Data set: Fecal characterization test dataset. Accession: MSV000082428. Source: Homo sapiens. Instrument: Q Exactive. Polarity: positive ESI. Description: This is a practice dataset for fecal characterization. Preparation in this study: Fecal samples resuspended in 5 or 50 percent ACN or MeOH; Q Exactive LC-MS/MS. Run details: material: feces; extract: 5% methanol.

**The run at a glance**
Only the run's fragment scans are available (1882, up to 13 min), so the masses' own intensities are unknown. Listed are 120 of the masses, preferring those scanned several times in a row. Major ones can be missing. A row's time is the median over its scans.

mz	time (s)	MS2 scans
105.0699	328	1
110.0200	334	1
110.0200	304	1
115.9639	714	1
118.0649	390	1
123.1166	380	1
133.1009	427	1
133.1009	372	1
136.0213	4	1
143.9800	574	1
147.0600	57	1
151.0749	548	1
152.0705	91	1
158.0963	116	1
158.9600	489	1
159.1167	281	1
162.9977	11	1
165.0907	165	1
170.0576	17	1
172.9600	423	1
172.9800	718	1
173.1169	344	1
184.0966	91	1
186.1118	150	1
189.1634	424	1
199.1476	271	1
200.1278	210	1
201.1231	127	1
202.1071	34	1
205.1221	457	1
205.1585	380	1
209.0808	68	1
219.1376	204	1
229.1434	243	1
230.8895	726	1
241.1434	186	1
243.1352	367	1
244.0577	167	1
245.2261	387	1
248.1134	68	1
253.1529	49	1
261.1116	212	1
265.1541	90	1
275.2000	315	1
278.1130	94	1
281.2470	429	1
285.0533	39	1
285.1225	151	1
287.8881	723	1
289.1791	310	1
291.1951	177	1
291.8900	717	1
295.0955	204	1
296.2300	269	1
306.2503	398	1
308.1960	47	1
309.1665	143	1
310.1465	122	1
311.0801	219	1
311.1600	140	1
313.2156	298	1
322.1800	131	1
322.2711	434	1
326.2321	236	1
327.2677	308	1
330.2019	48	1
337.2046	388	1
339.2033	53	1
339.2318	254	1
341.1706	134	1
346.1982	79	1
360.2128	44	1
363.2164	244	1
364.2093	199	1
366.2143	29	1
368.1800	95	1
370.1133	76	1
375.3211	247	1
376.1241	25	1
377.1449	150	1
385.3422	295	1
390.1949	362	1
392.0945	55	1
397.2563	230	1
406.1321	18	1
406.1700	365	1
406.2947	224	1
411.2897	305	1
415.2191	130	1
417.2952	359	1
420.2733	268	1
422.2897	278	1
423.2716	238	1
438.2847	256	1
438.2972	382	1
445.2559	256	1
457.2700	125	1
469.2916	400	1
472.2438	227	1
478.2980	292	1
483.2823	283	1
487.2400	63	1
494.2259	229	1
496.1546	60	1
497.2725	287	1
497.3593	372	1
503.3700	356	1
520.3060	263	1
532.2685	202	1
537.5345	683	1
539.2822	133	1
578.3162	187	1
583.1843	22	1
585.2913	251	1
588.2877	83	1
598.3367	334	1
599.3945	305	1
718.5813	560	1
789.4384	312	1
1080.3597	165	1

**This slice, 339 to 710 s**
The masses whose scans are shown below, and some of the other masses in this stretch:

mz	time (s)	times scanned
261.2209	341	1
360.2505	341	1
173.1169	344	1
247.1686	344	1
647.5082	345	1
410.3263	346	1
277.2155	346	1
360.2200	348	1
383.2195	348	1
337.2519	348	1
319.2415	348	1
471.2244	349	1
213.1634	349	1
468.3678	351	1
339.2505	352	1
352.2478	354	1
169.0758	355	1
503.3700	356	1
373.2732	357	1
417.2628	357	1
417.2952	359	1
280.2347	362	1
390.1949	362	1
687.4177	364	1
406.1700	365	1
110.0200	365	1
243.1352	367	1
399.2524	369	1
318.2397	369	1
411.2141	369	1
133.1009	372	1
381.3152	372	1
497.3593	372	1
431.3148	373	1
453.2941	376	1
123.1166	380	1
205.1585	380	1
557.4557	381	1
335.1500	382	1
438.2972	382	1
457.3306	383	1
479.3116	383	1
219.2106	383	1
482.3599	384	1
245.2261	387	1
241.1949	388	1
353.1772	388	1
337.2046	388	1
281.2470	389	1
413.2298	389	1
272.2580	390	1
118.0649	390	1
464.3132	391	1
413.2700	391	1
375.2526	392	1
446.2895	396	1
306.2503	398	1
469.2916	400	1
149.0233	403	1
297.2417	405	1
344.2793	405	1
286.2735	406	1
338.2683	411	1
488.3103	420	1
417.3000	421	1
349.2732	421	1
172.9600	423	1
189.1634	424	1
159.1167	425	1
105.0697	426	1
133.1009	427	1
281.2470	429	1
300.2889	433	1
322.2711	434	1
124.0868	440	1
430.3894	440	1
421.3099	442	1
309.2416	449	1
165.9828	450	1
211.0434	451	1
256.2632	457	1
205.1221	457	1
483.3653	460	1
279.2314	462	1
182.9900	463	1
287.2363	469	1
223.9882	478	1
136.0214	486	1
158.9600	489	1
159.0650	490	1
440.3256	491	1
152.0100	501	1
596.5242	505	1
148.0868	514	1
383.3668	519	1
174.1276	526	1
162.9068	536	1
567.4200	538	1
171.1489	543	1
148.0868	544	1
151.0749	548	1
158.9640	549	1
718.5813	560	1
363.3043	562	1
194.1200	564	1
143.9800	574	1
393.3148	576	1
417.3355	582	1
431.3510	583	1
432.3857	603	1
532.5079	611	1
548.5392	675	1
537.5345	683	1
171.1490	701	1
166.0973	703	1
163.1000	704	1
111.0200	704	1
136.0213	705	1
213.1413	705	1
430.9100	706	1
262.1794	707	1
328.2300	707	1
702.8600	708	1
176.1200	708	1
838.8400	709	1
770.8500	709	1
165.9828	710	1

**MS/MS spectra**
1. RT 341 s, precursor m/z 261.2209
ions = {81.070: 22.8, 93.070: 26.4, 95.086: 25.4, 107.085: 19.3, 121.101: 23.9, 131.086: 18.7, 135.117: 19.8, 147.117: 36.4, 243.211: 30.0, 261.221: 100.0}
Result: A weak lead: FA 18:3, C18H30O2, [M+H-H2O]+.
Peak assignments: 261.221 = C18H29O+ precursor | 243.211 = C18H27+ (loss of H2O) | 147.117 = C11H15+ | 135.117 = C10H15+ | 131.086 = C10H11+ | 121.101 = C9H13+ | 107.085 = C8H11+ | 95.086 = C7H11+ | 93.070 = C7H9+ | 81.070 = C6H9+

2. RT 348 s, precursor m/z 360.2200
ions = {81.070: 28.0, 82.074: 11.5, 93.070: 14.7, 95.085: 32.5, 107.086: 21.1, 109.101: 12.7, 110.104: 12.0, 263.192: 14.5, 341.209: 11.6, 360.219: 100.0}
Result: Best ion formula, uncertain: C18H34NO4S+.
Peak assignments: 360.219 = C18H34NO4S+ precursor | 109.101 = C8H13+ | 107.086 = C8H11+ | 95.085 = C7H11+ | 93.070 = C7H9+ | 81.070 = C6H9+

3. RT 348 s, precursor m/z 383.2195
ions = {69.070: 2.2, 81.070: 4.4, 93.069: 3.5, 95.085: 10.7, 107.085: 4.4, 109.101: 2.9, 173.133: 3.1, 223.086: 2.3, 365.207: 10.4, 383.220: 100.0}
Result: Best ion formula, uncertain: C22H32NaO4+.
Peak assignments: 383.220 = C22H32NaO4+ precursor | 365.207 = C22H30NaO3+ (loss of H2O) | 173.133 = C13H17+ | 109.101 = C8H13+ | 107.085 = C8H11+ | 95.085 = C7H11+ | 93.069 = C7H9+ | 81.070 = C6H9+ | 69.070 = C5H9+

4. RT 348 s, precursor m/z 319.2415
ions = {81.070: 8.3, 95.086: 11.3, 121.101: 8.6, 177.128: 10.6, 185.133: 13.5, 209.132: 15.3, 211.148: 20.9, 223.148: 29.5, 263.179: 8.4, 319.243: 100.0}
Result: Best ion formula, uncertain: C24H31+.
Peak assignments: 319.243 = C24H31+ precursor | 263.179 = C20H23+ (loss of C4H8) | 223.148 = C17H19+ (loss of C7H12) | 211.148 = C16H19+ | 209.132 = C16H17+ | 185.133 = C14H17+ | 121.101 = C9H13+ | 95.086 = C7H11+ | 81.070 = C6H9+

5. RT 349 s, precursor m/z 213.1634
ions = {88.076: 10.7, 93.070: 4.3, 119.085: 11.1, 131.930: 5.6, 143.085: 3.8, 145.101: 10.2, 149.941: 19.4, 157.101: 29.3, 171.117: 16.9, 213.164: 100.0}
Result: Ion formula C16H21+; adduct and structure open.
Possible structures for C16H22O [M+H-H2O]+ (probability): 1,1,4a-trimethyl-3,4,9,9a-tetrahydro-2H-fluoren-9-ol, CC1(C)CCCC2(C)c3ccccc3C(O)C12, p=8% | 1,4a-dimethyl-2,3,4,9,10,10a-hexahydrophenanthren-1-ol, CC1(O)CCCC2(C)c3ccccc3CCC12, p=6% | 2,4a-dimethyl-1,3,4,9,10,10a-hexahydrophenanthren-2-ol, CC1(O)CCC2(C)c3ccccc3CCC2C1, p=5% | none of these, p=81%
Peak assignments: 213.164 = C16H21+ precursor | 171.117 = C13H15+ (loss of C3H6) | 157.101 = C12H13+ (loss of C4H8) | 145.101 = C11H13+ (loss of C5H8) | 143.085 = C11H11+ (loss of C5H10) | 119.085 = C9H11+ (loss of C7H10) | 93.070 = C7H9+

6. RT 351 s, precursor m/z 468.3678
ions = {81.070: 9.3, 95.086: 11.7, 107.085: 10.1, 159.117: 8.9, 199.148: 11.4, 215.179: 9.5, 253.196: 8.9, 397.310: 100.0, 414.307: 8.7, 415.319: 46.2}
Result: [M+NH4]+ of C27H46O5. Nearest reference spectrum trihydroxycholestanoic acid, CC(CCCC(C)C1CCC2C3C(O)CC4CC(O)CCC4(C)C3CC(O)C12C)C(=O)O; the fit is partial, so an isomer is as likely. (Lipids and lipid-like molecules > Steroids and steroid derivatives).
Peak assignments: 415.319 = C27H43O3+ (loss of 2 H2O + NH3) | 397.310 = C27H41O2+ | 253.196 = C19H25+ | 215.179 = C16H23+ | 199.148 = C15H19+ | 159.117 = C12H15+ | 107.085 = C8H11+ | 95.086 = C7H11+ | 81.070 = C6H9+

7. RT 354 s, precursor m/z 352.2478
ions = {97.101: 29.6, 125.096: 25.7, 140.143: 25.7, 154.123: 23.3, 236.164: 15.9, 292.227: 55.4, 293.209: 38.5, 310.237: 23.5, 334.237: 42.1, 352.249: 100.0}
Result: Ion formula C20H34NO4+; adduct and structure open.
Peak assignments: 352.249 = C20H34NO4+ precursor | 334.237 = C20H32NO3+ (loss of H2O) | 310.237 = C18H32NO3+ (loss of C2H2O) | 292.227 = C18H30NO2+ (loss of C2H4O2) | 236.164 = C14H22NO2+ | 154.123 = C9H16NO+ | 140.143 = C9H18N+ | 125.096 = C8H13O+ | 97.101 = C7H13+

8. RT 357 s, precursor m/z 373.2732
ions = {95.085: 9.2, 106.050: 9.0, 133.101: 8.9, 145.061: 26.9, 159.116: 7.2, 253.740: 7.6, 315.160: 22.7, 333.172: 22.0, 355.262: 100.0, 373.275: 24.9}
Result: Ion formula C24H37O3+; adduct and structure open.
Peak assignments: 373.275 = C24H37O3+ precursor | 355.262 = C24H35O2+ (loss of H2O) | 159.116 = C12H15+ | 133.101 = C10H13+ | 95.085 = C7H11+

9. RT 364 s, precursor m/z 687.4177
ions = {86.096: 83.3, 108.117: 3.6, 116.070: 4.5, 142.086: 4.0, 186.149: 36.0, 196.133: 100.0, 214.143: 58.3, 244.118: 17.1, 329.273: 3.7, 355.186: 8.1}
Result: C33H59N4O11+; most likely C33H55N3O11 as [M+NH4]+. No structure assigned. Likely class: Peptidomimetics.
Possible structures for C33H55N3O11 [M+NH4]+ (probability): CC(C)C1OC(=O)C(C(C)C)N(C)C(=O)C(C(C)C)OC(=O)C(C(C)C(=O)O)N(C)C(=O)C(C(C)C)OC(=O)C(C(C)C)N(C)C1=O (in silico), p=20% | CC(C)C1OC(=O)C(C(C)C)N(C)C(=O)C(C(C)C)OC(=O)C(C(C)C)N(C)C(=O)C(C(C)C(=O)O)OC(=O)C(C(C)C)N(C)C1=O (in silico), p=3% | none of these, p=77%
Peak assignments: 355.186 = C17H27N2O6+ | 244.118 = C11H18NO5+ | 214.143 = C11H20NO3+ | 196.133 = C11H18NO2+ | 186.149 = C10H20NO2+ | 142.086 = C7H12NO2+ | 116.070 = C5H10NO2+ | 86.096 = C5H12N+

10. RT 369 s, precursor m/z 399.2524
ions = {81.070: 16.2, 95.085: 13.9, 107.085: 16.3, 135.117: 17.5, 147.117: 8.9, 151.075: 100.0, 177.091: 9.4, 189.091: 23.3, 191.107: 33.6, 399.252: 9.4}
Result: Ion formula C25H35O4+; adduct and structure open. Likely class: Prenol lipids.
Peak assignments: 399.252 = C25H35O4+ precursor | 191.107 = C12H15O2+ | 189.091 = C12H13O2+ | 177.091 = C11H13O2+ | 151.075 = C9H11O2+ | 147.117 = C11H15+ | 135.117 = C10H15+ | 107.085 = C8H11+ | 95.085 = C7H11+ | 81.070 = C6H9+

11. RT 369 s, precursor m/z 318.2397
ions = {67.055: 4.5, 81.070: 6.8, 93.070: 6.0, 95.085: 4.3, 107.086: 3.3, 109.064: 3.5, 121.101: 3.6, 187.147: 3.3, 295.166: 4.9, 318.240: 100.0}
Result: Ion formula C18H33NNaO2+; adduct and structure open. Another ion of the same compound would help confirm this.
Peak assignments: 318.240 = C18H33NNaO2+ precursor | 121.101 = C9H13+ | 109.064 = C7H9O+ | 107.086 = C8H11+ | 95.085 = C7H11+ | 93.070 = C7H9+ | 81.070 = C6H9+ | 67.055 = C5H7+

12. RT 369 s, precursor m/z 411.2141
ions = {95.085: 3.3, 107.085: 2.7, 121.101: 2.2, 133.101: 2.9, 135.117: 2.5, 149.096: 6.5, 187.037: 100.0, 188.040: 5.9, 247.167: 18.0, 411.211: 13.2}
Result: C23H32NaO5+; most likely C23H32O5 as [M+Na]+. No structure assigned.
Peak assignments: 411.211 = C23H32NaO5+ precursor | 247.167 = C14H24NaO2+ | 187.037 = C9H8NaO3+ | 149.096 = C10H13O+

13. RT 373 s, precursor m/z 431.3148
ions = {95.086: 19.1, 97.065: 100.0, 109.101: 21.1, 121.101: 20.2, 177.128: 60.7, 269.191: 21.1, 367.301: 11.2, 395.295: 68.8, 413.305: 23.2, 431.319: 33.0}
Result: CC(CCCC(C)C1CCC2C3C(O)CC4=CC(=O)CCC4(C)C3CCC12C)C(=O)O; C27H42O4, [M+H]+. No standard was run.
Possible structures for C27H42O4 [M+H]+ (probability): CC(CCCC(C)C1CCC2C3C(O)CC4=CC(=O)CCC4(C)C3CCC12C)C(=O)O, p=93% | none of these, p=7%
Peak assignments: 431.319 = C27H43O4+ precursor | 413.305 = C27H41O3+ (loss of H2O) | 395.295 = C27H39O2+ (loss of 2 H2O) | 367.301 = C26H39O+ (loss of CH2O2 + H2O) | 269.191 = C19H25O+ | 177.128 = C12H17O+ | 121.101 = C9H13+ | 109.101 = C8H13+ | 97.065 = C6H9O+ | 95.086 = C7H11+

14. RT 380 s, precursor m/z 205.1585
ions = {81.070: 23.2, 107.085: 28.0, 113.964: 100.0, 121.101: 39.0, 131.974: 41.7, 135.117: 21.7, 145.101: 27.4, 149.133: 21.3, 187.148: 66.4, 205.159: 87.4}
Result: Ion formula C14H21O+; adduct and structure open.
Possible structures for C14H20O [M+H]+ (probability): 2-Benzylidene-1-heptanol, CCCCCC(=Cc1ccccc1)CO, p=12% | none of these, p=88%
Peak assignments: 205.159 = C14H21O+ precursor | 187.148 = C14H19+ (loss of H2O) | 149.133 = C11H17+ (loss of C3H4O) | 145.101 = C11H13+ (loss of C3H8O) | 135.117 = C10H15+ (loss of C4H6O) | 121.101 = C9H13+ (loss of C5H8O) | 107.085 = C8H11+ (loss of C6H10O) | 81.070 = C6H9+

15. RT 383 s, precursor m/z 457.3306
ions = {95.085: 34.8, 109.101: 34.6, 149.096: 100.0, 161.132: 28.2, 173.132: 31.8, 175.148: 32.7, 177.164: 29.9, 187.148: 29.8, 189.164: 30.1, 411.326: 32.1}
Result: Level 3: related to the [M+H]+ ion of Betulonic acid, C=C(C)C1CCC2(C(=O)O)CCC3(C)C(CCC4C5(C)CCC(=O)C(C)(C)C5CCC43C)C12, with +O -CH2 (+1.9793 Da). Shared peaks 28, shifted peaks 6. That gives C29H44O4 ([M+H]+). The scaffold is a hypothesis.
Peak assignments: 411.326 = C28H43O2+ (loss of CH2O2) | 189.164 = C14H21+ | 187.148 = C14H19+ | 177.164 = C13H21+ | 175.148 = C13H19+ | 173.132 = C13H17+ | 161.132 = C12H17+ | 149.096 = C10H13O+ | 109.101 = C8H13+ | 95.085 = C7H11+

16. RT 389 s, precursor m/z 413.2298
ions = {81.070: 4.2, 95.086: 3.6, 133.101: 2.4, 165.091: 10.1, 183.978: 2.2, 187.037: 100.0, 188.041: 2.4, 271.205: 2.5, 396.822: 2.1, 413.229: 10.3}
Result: C23H34NaO5+; most likely C23H34O5 as [M+Na]+. No structure assigned.
Peak assignments: 413.229 = C23H34NaO5+ precursor | 187.037 = C9H8NaO3+ | 165.091 = C10H13O2+ | 81.070 = C6H9+

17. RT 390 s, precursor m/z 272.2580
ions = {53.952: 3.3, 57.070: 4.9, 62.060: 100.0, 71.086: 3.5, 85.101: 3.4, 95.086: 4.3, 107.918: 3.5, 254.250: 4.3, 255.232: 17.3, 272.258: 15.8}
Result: [M+H]+ of NAE 14:0, C16H33NO2 (rule-based lipid annotation).
Peak assignments: 272.258 = C16H34NO2+ precursor | 255.232 = C16H31O2+ (loss of NH3) | 95.086 = C7H11+ | 62.060 = C2H8NO+ | 57.070 = C4H9+

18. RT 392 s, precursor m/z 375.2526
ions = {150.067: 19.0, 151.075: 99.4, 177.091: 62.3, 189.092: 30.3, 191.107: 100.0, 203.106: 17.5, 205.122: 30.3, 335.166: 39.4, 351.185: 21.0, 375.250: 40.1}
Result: Ion formula C23H35O4+; adduct and structure open.
Peak assignments: 375.250 = C23H35O4+ precursor | 205.122 = C13H17O2+ | 203.106 = C13H15O2+ | 191.107 = C12H15O2+ | 189.092 = C12H13O2+ | 177.091 = C11H13O2+ | 151.075 = C9H11O2+ | 150.067 = C9H10O2+•

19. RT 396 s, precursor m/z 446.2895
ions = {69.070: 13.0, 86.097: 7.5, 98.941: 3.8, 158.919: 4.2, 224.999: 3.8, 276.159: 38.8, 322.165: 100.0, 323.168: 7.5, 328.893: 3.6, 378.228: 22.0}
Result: Formula only (level 4): ion C26H40NO5+; adduct uncertain.
Peak assignments: 378.228 = C21H32NO5+ (loss of C5H8) | 322.165 = C17H24NO5+ | 276.159 = C16H22NO3+ | 86.097 = C5H12N+ | 69.070 = C5H9+

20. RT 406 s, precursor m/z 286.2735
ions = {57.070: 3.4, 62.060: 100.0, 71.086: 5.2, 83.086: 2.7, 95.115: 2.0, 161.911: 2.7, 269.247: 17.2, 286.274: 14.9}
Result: Fragments are those of a N-acylethanolamine. Mass fits NAE 15:0, C17H35NO2, as [M+H]+.
Peak assignments: 286.274 = C17H36NO2+ precursor | 269.247 = C17H33O2+ (loss of NH3) | 71.086 = C5H11+ | 62.060 = C2H8NO+

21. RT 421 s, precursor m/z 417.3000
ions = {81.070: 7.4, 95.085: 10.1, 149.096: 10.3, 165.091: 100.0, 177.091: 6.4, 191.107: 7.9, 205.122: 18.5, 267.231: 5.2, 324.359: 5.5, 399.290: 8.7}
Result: Ion formula C26H41O4+; adduct and structure open. Likely class: Prenol lipids.
Peak assignments: 399.290 = C26H39O3+ (loss of H2O) | 267.231 = C17H31O2+ | 205.122 = C13H17O2+ | 191.107 = C12H15O2+ | 177.091 = C11H13O2+ | 165.091 = C10H13O2+ | 149.096 = C10H13O+ | 95.085 = C7H11+ | 81.070 = C6H9+

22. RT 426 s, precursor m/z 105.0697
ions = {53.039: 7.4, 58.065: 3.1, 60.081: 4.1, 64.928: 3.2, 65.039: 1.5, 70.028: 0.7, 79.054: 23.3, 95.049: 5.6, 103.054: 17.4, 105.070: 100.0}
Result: Ion formula C8H9+; adduct and structure open.

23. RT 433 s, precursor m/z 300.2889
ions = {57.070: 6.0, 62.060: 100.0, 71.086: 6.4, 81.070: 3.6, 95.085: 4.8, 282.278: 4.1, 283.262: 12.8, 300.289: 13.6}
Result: [M+H]+, C18H37NO2, CCCCCCCCCCCCCCCC(=O)NCCO, Palmitoylethanolamide [level 2] Branching and double-bond position are not determined by this spectrum. Compound class: Carboximidic acids and derivatives.
Peak assignments: 300.289 = C18H38NO2+ precursor | 283.262 = C18H35O2+ (loss of NH3) | 282.278 = C18H36NO+ (loss of H2O) | 95.085 = C7H11+ | 81.070 = C6H9+ | 71.086 = C5H11+ | 62.060 = C2H8NO+ | 57.070 = C4H9+

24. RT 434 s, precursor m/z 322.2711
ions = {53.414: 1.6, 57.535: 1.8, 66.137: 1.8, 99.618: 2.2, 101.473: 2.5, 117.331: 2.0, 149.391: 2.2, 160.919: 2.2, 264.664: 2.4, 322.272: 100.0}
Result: Comes out with scan 23, and the two masses fit one molecule, C18H37NO2, as [M+H]+ there and [M+Na]+ here. That would make the ion C18H37NNaO2+.

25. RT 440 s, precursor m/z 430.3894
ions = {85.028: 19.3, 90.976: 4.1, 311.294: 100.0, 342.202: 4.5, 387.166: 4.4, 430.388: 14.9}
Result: Best ion formula, uncertain: C25H52NO4+. A better scan would help confirm this.
Possible structures for C25H52NO4 [M]+ (probability): bis(2-hydroxyethyl)-methyl-(2-octadecanoyloxyethyl)azanium, CCCCCCCCCCCCCCCCCC(=O)OCC[N+](C)(CCO)CCO, p=30% | none of these, p=70%
Peak assignments: 430.388 = C25H52NO4+ precursor | 311.294 = C20H39O2+ | 85.028 = C4H5O2+

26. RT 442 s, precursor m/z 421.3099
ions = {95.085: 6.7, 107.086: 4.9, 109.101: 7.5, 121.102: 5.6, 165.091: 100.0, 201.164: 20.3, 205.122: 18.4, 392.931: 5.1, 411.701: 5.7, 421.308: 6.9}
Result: Ion formula C29H41O2+; adduct and structure open.
Peak assignments: 421.308 = C29H41O2+ precursor | 205.122 = C13H17O2+ | 201.164 = C15H21+ | 165.091 = C10H13O2+ | 121.102 = C9H13+ | 109.101 = C8H13+ | 107.086 = C8H11+ | 95.085 = C7H11+

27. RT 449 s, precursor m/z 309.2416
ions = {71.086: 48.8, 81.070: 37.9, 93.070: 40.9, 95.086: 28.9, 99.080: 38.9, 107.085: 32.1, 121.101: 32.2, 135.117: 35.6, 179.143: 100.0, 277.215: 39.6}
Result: Ion formula C19H33O3+; adduct and structure open. Likely class: Fatty Acyls.
Peak assignments: 277.215 = C18H29O2+ (loss of CH4O) | 179.143 = C12H19O+ | 135.117 = C10H15+ | 121.101 = C9H13+ | 107.085 = C8H11+ | 99.080 = C6H11O+ | 95.086 = C7H11+ | 93.070 = C7H9+ | 81.070 = C6H9+ | 71.086 = C5H11+

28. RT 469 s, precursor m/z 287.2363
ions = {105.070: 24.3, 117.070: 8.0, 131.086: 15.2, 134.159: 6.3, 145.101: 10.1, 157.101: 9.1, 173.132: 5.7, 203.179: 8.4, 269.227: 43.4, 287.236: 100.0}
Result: Ion formula C20H31O+; adduct and structure open. Likely class: Fatty Acyls.
Peak assignments: 287.236 = C20H31O+ precursor | 269.227 = C20H29+ (loss of H2O) | 203.179 = C15H23+ (loss of C5H8O) | 173.132 = C13H17+ | 157.101 = C12H13+ | 145.101 = C11H13+ | 131.086 = C10H11+ | 117.070 = C9H9+ | 105.070 = C8H9+

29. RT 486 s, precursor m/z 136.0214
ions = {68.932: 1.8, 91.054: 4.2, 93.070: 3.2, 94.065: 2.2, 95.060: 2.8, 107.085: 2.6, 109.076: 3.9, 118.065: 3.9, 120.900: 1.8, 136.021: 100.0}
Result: Best ion formula, uncertain: C7H6NS+. This spectrum alone may not be enough to confirm it.

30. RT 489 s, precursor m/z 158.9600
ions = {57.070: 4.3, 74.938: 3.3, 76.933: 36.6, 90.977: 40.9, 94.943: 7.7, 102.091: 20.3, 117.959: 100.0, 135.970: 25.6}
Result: Reads as inorganic or metal-containing ion.

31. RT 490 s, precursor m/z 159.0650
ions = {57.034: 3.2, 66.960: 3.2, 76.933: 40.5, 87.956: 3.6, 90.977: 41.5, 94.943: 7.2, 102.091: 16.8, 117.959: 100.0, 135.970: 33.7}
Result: Reads as inorganic or metal-containing ion.

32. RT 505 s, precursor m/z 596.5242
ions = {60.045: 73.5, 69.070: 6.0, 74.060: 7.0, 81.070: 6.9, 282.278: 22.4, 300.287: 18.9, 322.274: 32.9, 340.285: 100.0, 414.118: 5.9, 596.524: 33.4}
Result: Ion formula C36H70NO5+; adduct and structure open.
Peak assignments: 596.524 = C36H70NO5+ precursor | 340.285 = C20H38NO3+ | 322.274 = C20H36NO2+ | 81.070 = C6H9+ | 74.060 = C3H8NO+ | 69.070 = C5H9+ | 60.045 = C2H6NO+

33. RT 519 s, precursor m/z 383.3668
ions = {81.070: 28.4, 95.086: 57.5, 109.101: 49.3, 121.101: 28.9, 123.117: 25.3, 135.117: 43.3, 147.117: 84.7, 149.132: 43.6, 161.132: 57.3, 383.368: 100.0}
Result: Ion formula C28H47+; adduct and structure open. Likely class: Steroids and steroid derivatives.
Possible structures (probability): Campesterol, CC(C)C(C)CCC(C)C1CCC2C3CC=C4CC(O)CCC4(C)C3CCC12C as [M+H-H2O]+, p=26% | 6alpha-hydroxycampestanol, CC(C)C(C)CCC(C)C1CCC2C3CC(O)C4CC(O)CCC4(C)C3CCC12C as [M+H-2H2O]+, p=4% | none of these, p=70%
Peak assignments: 383.368 = C28H47+ precursor | 161.132 = C12H17+ | 149.132 = C11H17+ | 147.117 = C11H15+ | 135.117 = C10H15+ | 123.117 = C9H15+ | 121.101 = C9H13+ | 109.101 = C8H13+ | 95.086 = C7H11+ | 81.070 = C6H9+

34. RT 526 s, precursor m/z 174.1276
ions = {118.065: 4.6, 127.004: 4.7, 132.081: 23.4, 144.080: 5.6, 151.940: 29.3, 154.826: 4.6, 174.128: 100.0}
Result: C12H16N+; most likely C12H15N as [M+H]+. No structure assigned.

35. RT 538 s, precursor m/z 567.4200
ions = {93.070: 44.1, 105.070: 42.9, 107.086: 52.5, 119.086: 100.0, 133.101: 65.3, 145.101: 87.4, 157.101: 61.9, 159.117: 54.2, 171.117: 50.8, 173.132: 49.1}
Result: C40H55O2+; most likely C40H54O2 as [M+H]+. No structure assigned. Likely class: Prenol lipids.
Possible structures for C40H54O2 [M+H]+ (probability): Diatoxanthin, CC(C#CC1=C(C)CC(O)CC1(C)C)=CC=CC(C)=CC=CC=C(C)C=CC=C(C)C=CC1=C(C)CC(O)CC1(C)C, p=11% | none of these, p=89%
Peak assignments: 173.132 = C13H17+ | 171.117 = C13H15+ | 159.117 = C12H15+ | 157.101 = C12H13+ | 145.101 = C11H13+ | 133.101 = C10H13+ | 119.086 = C9H11+ | 107.086 = C8H11+ | 105.070 = C8H9+ | 93.070 = C7H9+

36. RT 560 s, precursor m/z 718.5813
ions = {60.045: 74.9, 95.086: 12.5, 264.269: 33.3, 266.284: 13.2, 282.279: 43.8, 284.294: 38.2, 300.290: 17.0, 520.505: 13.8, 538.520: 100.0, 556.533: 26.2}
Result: [M+H]+ of HexCer 34:0;O3, C40H79NO9.
Peak assignments: 538.520 = C34H68NO3+ | 300.290 = C18H38NO2+ | 282.279 = C18H36NO+ | 266.284 = C18H36N+ | 264.269 = C18H34N+ | 95.086 = C7H11+ | 60.045 = C2H6NO+

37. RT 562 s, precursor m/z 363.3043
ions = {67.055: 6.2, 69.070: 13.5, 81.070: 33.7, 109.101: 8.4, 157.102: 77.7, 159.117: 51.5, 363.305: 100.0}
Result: Level 4: C27H39+.
Peak assignments: 363.305 = C27H39+ precursor | 159.117 = C12H15+ | 157.102 = C12H13+ | 109.101 = C8H13+ | 81.070 = C6H9+ | 69.070 = C5H9+ | 67.055 = C5H7+

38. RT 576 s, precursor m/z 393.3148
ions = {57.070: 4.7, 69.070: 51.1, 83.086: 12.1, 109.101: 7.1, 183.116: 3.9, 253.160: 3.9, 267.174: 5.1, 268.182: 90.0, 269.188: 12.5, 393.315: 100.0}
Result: Ion formula C28H41O+; adduct and structure open. Likely class: Steroids and steroid derivatives.
Peak assignments: 393.315 = C28H41O+ precursor | 268.182 = C19H24O+• | 267.174 = C19H23O+ | 183.116 = C14H15+ | 109.101 = C8H13+ | 83.086 = C6H11+ | 69.070 = C5H9+ | 57.070 = C4H9+

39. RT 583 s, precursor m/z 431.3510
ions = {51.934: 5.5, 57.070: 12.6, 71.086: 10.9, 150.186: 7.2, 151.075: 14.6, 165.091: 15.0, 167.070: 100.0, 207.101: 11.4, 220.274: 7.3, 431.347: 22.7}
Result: Ion formula C28H47O3+; adduct and structure open. A better scan would help confirm this.
Possible structures for C28H46O3 [M+H]+ (probability): CC(=CCC1=C(O)C(C)=C(C)C(=O)C1=O)CCCC(C)CCCC(C)CCCC(C)C, p=21% | CC1=C(C)C2=C(CCC(C)(CCCC(C)CCCC(C)CCCC(C)C)O2)C(=O)C1=O, p=15% | none of these, p=64%
Peak assignments: 431.347 = C28H47O3+ precursor | 207.101 = C12H15O3+ | 167.070 = C9H11O3+ | 165.091 = C10H13O2+ | 151.075 = C9H11O2+ | 71.086 = C5H11+ | 57.070 = C4H9+

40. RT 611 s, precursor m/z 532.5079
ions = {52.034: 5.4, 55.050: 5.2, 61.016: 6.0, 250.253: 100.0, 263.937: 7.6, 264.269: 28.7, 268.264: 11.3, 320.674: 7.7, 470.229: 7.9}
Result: Ion formula C35H66NO2+; adduct and structure open.
Peak assignments: 268.264 = C17H34NO+ | 264.269 = C18H34N+ | 250.253 = C17H32N+

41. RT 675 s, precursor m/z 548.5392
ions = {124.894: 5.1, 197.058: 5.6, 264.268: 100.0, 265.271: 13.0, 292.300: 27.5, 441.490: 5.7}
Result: Lipid: Cer 18:1;O2/18:0 (C36H71NO3, [M+H-H2O]+).
Peak assignments: 292.300 = C20H38N+ | 264.268 = C18H34N+

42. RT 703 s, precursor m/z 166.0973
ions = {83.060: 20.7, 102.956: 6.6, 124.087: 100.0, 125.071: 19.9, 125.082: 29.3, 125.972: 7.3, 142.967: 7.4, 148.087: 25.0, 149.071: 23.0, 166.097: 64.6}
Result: C8H12N3O+; most likely C8H11N3O as [M+H]+. No structure assigned.
Possible structures for C8H11N3O [M+H]+ (probability): N-(2,5-dimethylpyrimidin-4-yl)acetamide, CC(=O)Nc1nc(C)ncc1C (in silico), p=9% | CC(=O)Nc1cnc(C)nc1C (in silico), p=4% | CC(=O)Nc1nc(C)cnc1C (in silico), p=4% | none of these, p=83%
Peak assignments: 166.097 = C8H12N3O+ precursor | 149.071 = C8H9N2O+ (loss of NH3) | 148.087 = C8H10N3+ (loss of H2O) | 125.071 = C6H9N2O+ (loss of C2H3N) | 124.087 = C6H10N3+ (loss of C2H2O) | 83.060 = C4H7N2+ (loss of C4H5NO)

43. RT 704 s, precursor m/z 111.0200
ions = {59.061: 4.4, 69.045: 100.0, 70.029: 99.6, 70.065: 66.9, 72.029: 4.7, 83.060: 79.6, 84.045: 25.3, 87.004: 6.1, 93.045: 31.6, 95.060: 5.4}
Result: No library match. No formula scored well.

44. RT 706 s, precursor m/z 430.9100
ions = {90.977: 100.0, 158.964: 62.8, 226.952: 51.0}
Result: Reads as salt cluster ion.

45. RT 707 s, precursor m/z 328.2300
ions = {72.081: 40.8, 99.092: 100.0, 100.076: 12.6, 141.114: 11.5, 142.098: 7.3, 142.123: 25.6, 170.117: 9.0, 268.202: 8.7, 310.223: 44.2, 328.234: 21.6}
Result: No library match. No formula scored well. Low-mass fragments fit 170.117 C9H16NO2+, 142.123 C8H16NO+, 100.076 C5H10NO+, 99.092 C5H11N2+, 72.081 C4H10N+.

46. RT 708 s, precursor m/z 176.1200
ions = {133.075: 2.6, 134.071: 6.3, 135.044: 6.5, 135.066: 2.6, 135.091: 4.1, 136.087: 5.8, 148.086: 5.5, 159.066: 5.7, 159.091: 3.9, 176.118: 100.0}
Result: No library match. No formula scored well. Low-mass fragments fit 134.071 C7H8N3+.

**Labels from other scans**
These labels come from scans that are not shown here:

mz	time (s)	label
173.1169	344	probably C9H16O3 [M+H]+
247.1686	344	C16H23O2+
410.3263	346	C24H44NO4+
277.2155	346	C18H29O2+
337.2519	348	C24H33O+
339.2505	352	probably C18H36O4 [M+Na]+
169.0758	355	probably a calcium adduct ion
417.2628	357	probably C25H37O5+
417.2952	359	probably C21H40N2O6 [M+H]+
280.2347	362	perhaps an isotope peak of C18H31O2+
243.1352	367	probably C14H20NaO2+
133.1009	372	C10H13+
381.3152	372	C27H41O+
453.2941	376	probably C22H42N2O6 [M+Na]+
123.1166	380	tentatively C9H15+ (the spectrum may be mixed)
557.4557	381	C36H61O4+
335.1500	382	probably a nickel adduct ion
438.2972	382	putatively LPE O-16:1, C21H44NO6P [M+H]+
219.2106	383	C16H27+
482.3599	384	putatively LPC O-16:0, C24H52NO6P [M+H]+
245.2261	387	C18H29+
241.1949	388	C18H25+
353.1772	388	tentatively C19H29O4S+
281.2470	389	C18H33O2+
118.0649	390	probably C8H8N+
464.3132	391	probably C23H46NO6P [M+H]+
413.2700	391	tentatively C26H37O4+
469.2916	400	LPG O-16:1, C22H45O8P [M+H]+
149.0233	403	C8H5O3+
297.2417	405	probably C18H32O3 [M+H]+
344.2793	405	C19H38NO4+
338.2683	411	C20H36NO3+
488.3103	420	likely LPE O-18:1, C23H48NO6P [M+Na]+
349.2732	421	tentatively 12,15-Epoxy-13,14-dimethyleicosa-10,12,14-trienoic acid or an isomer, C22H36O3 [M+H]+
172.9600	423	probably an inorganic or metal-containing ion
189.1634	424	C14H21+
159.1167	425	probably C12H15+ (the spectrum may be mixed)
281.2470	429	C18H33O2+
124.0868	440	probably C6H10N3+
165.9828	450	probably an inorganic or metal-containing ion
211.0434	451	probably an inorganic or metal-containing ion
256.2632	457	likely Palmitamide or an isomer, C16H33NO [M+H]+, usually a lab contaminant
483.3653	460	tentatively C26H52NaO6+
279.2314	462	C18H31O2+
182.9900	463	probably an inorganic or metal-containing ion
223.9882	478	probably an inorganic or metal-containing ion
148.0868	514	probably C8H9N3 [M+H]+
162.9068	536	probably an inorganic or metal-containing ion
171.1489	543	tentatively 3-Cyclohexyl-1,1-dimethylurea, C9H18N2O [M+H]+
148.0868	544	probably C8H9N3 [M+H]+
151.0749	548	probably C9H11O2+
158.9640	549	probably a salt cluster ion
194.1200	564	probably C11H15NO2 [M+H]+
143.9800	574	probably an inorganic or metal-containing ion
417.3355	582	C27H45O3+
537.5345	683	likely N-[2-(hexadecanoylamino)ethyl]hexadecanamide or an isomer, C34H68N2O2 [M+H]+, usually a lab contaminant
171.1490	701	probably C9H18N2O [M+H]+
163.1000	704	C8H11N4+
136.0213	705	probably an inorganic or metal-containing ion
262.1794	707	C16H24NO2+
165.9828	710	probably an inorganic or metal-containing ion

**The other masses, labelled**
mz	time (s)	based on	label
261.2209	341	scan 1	tentatively FA 18:3, C18H30O2 [M+H-H2O]+
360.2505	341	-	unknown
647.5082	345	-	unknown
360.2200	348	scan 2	tentatively C18H34NO4S+
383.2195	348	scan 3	tentatively C22H32NaO4+
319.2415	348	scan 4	tentatively C24H31+
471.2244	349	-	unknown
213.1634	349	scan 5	C16H21+
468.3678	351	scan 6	tentatively trihydroxycholestanoic acid or an isomer, C27H46O5 [M+NH4]+
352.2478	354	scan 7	C20H34NO4+
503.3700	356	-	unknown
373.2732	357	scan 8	C24H37O3+
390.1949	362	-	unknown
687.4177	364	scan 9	probably C33H55N3O11 [M+NH4]+
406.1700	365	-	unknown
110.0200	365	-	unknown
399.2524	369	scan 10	C25H35O4+
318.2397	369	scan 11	probably C18H33NNaO2+
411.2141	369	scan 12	probably C23H32O5 [M+Na]+
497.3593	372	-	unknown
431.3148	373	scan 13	CC(CCCC(C)C1CCC2C3C(O)CC4=CC(=O)CCC4(C)C3CCC12C)C(=O)O, C27H42O4 [M+H]+
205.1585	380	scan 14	C14H21O+
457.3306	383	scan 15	probably C29H44O4 [M+H]+
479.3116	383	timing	probably [M+Na]+ of the molecule that gives 457.3306 (C29H44O4)
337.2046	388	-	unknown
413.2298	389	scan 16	probably C23H34O5 [M+Na]+
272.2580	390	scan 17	NAE 14:0, C16H33NO2 [M+H]+
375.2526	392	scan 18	C23H35O4+
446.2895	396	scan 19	C26H40NO5+
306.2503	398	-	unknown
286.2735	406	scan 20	NAE 15:0, C17H35NO2 [M+H]+
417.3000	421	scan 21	C26H41O4+
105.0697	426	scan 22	probably C8H9+
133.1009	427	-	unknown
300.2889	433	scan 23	putatively Palmitoylethanolamide or an isomer, C18H37NO2 [M+H]+
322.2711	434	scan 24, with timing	probably [M+Na]+ of the molecule that gives 300.2889 (putatively Palmitoylethanolamide or an isomer)
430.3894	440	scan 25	tentatively C25H52NO4+
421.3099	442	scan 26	C29H41O2+
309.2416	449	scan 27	C19H33O3+
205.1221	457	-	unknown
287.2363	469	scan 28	C20H31O+
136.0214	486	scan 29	tentatively C7H6NS+
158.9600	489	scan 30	probably an inorganic or metal-containing ion
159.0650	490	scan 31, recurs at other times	probably an inorganic or metal-containing ion (perhaps background, or a peak's tail)
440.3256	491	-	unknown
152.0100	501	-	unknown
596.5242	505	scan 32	C36H70NO5+
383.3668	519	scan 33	C28H47+
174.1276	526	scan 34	probably C12H15N [M+H]+
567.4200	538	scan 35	probably C40H54O2 [M+H]+
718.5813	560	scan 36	HexCer 34:0;O3, C40H79NO9 [M+H]+
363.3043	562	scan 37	C27H39+
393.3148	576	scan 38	C28H41O+
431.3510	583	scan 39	probably C28H47O3+
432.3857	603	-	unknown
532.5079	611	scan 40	C35H66NO2+
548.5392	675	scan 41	Cer 18:1;O2/18:0, C36H71NO3 [M+H-H2O]+
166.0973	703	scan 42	probably C8H11N3O [M+H]+
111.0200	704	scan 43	unknown
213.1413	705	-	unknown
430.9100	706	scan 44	probably a salt cluster ion
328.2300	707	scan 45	unknown
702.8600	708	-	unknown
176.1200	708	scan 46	unknown
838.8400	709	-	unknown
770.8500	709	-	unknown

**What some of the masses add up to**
- At 383 s, 2 masses probably come from one molecule, C29H44O4: 457.3306 [M+H]+ and 479.3116 [M+Na]+.
- At 433 s, 2 masses probably come from one molecule, putatively Palmitoylethanolamide or an isomer (C18H37NO2): 300.2889 [M+H]+ and 322.2711 [M+Na]+.